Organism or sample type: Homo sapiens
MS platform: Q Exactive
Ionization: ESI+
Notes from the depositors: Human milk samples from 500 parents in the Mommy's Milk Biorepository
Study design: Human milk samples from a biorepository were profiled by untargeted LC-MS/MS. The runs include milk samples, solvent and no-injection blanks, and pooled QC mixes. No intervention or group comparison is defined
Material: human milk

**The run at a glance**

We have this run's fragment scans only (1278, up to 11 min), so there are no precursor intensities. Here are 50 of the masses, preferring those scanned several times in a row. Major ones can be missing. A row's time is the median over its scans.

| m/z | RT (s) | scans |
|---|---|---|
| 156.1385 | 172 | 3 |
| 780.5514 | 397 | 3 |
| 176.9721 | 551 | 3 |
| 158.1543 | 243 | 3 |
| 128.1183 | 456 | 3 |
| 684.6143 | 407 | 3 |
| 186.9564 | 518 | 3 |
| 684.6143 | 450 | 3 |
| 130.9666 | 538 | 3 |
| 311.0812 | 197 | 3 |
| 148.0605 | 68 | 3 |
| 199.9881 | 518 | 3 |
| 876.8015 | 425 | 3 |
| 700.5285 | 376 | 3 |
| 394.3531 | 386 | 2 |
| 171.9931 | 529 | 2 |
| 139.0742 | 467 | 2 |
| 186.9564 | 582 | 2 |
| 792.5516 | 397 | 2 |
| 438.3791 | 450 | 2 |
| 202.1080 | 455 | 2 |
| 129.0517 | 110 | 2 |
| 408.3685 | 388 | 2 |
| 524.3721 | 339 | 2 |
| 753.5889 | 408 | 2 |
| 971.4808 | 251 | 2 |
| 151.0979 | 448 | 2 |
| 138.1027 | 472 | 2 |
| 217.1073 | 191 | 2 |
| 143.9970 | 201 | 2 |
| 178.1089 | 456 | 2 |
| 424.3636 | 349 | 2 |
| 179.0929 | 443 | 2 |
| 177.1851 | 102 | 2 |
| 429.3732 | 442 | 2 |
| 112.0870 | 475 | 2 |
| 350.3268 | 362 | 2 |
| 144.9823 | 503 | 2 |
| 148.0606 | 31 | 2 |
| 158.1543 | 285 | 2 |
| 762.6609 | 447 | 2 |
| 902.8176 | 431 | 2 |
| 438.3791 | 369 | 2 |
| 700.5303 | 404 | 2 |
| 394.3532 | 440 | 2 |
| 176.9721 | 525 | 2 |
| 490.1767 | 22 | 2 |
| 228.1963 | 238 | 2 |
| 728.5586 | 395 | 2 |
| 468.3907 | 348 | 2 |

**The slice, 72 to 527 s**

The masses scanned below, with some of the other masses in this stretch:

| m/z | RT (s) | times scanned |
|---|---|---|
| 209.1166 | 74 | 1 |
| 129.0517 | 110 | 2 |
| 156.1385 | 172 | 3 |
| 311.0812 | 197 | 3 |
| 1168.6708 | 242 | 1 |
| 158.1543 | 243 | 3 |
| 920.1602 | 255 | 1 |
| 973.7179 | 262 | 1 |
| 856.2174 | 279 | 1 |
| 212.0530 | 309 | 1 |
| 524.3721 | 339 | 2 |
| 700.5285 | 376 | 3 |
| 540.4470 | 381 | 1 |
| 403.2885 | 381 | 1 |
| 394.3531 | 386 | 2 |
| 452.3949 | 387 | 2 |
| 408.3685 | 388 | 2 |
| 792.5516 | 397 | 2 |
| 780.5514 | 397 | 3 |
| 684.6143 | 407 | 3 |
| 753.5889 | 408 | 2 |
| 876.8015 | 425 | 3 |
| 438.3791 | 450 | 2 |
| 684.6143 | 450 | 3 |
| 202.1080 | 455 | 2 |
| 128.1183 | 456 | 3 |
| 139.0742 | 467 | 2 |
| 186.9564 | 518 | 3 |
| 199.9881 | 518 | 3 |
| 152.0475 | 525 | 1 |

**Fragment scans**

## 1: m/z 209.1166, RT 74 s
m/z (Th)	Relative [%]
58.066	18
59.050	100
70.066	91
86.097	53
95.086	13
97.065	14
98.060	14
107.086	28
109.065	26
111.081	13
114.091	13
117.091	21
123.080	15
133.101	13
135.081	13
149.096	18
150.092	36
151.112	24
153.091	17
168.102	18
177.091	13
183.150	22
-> Neutral losses: CH4O to 177.091, C2H4O2 to 149.096. By mass alone: 168.102 C9H14NO2+, 153.091 C9H13O2+, 151.112 C10H15O+, 150.092 C9H12NO+, 149.096 C10H13O+, 135.081 C9H11O+, 133.101 C10H13+, 123.080 C8H11O+, 117.091 C6H13O2+, 114.091 C6H12NO+, 111.081 C7H11O+, 109.065 C7H9O+, 107.086 C8H11+, 97.065 C6H9O+, 95.086 C7H11+, 86.097 C5H12N+, 70.066 C4H8N+, 59.050 C3H7O+. Often a marker: 86.097 (leucine or isoleucine immonium), 70.066 (proline immonium); isomers are possible.

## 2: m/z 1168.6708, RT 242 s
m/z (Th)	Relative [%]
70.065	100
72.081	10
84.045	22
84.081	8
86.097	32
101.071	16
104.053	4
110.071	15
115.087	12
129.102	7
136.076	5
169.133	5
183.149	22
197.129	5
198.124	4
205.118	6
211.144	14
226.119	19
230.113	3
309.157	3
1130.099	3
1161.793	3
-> By mass alone: 136.076 C8H10NO+, 129.102 C6H13N2O+, 115.087 C5H11N2O+, 110.071 C5H8N3+, 101.071 C4H9N2O+, 86.097 C5H12N+, 84.081 C5H10N+, 84.045 C4H6NO+, 72.081 C4H10N+, 70.065 C4H8N+. Often a marker: 110.071 (histidine immonium), 86.097 (leucine or isoleucine immonium), 84.045 (glutamate or glutamine fragment); isomers are possible.

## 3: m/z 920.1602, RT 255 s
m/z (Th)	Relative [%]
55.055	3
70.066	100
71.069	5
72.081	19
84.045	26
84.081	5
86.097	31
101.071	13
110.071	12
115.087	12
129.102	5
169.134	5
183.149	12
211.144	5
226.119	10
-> By mass alone: 169.134 C9H17N2O+, 129.102 C6H13N2O+, 115.087 C5H11N2O+, 110.071 C5H8N3+, 101.071 C4H9N2O+, 86.097 C5H12N+, 84.045 C4H6NO+, 72.081 C4H10N+, 70.066 C4H8N+. Often a marker: 86.097 (leucine or isoleucine immonium), 84.045 (glutamate or glutamine fragment), 70.066 (proline immonium); isomers are possible.

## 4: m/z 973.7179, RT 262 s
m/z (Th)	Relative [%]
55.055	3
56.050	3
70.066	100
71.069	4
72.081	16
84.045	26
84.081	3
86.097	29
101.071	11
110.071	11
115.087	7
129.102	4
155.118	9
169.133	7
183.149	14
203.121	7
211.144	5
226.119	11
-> By mass alone: 169.133 C9H17N2O+, 155.118 C8H15N2O+, 115.087 C5H11N2O+, 110.071 C5H8N3+, 101.071 C4H9N2O+, 86.097 C5H12N+, 84.045 C4H6NO+, 72.081 C4H10N+, 70.066 C4H8N+. Often a marker: 84.045 (glutamate or glutamine fragment), 70.066 (proline immonium); isomers are possible.

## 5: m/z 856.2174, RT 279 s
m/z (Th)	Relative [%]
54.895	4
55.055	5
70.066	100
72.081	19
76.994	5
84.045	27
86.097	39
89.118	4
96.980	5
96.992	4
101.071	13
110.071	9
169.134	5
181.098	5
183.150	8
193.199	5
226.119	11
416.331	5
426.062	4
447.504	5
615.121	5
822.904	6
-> By mass alone: 110.071 C5H8N3+, 101.071 C4H9N2O+, 86.097 C5H12N+, 84.045 C4H6NO+, 72.081 C4H10N+, 70.066 C4H8N+. Often a marker: 86.097 (leucine or isoleucine immonium), 84.045 (glutamate or glutamine fragment), 70.066 (proline immonium); isomers are possible.

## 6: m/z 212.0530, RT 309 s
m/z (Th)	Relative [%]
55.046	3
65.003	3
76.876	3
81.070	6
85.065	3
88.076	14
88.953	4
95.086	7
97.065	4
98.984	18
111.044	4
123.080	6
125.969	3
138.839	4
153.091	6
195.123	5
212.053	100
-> By mass alone: 111.044 C6H7O2+, 88.076 C4H10NO+, 85.065 C5H9O+. Tentative formulas, best first: C7H11NNaO5+, score 0.13.

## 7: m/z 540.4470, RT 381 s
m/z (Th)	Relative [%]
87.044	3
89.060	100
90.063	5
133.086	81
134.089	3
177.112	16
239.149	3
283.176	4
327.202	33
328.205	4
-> [M+NH4]+ of C28H58O8; a weak lead is CCCCCCCCCCCCCCOCCOCCOCCOCCOCCOCCOCCO or something close to it. Confidence 0.60. Class: Organooxygen compounds.
Peak formulas, by exact mass:
327.202 C14H31O8+

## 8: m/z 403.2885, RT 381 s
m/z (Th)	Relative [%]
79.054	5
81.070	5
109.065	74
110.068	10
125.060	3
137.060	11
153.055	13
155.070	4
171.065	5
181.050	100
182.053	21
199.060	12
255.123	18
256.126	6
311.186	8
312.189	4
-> C21H40NO6+; most likely C21H36O6 as [M+NH4]+. No structure assigned. The selected precursor is its M+1 isotope peak. Confidence 0.85.

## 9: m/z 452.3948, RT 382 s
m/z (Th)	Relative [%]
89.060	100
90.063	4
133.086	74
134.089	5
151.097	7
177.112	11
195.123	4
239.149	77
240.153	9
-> Likely CCCCCCCCCCCCCCOCCOCCOCCOCCOCCO or a close isomer (C24H50O6, [M+NH4]+). Confidence 0.75. Class: Organooxygen compounds.
Peak formulas, by exact mass:
151.097 C6H15O4+
195.123 C8H19O5+
239.149 C10H23O6+

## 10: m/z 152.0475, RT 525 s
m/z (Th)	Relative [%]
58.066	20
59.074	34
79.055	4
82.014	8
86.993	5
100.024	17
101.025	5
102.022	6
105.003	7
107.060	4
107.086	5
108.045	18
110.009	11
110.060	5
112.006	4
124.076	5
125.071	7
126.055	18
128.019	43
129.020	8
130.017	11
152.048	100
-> Ion formula probably C6H11KNO+. This ion alone may not settle the call.

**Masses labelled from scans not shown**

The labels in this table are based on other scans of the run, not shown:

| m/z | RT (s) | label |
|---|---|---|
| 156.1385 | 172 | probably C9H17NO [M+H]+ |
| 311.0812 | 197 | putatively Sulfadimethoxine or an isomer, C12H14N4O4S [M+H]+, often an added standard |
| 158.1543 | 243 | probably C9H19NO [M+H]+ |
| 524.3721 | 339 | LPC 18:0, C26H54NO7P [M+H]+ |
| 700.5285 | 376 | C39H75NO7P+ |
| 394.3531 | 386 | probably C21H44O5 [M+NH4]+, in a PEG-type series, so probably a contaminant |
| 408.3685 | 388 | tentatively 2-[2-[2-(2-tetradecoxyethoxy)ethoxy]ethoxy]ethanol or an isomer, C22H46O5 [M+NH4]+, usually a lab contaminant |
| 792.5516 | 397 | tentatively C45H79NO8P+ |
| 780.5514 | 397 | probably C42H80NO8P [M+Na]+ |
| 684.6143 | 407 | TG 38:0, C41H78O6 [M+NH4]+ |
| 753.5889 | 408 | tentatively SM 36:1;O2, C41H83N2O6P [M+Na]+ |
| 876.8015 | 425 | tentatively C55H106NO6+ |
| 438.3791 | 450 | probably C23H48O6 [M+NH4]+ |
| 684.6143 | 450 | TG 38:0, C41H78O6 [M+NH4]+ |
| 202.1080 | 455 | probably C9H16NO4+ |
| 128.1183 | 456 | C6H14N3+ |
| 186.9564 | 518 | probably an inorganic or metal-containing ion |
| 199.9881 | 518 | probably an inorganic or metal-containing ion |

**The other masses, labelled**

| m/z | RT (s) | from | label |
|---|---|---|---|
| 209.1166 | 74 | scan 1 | unlabelled |
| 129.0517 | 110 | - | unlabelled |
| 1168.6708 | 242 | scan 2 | unlabelled |
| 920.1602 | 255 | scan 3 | unlabelled |
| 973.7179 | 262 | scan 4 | unlabelled |
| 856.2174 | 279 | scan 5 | unlabelled |
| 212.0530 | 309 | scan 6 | unlabelled |
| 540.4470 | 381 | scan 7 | tentatively CCCCCCCCCCCCCCOCCOCCOCCOCCOCCOCCOCCO or an isomer, C28H58O8 [M+NH4]+, usually a lab contaminant |
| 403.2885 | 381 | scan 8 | perhaps an isotope peak of C21H40NO6+ |
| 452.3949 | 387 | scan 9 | likely CCCCCCCCCCCCCCOCCOCCOCCOCCOCCO or an isomer, C24H50O6 [M+NH4]+, usually a lab contaminant |
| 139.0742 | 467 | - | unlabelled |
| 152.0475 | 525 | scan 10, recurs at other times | tentatively C6H11KNO+ (perhaps background, or a peak's tail) |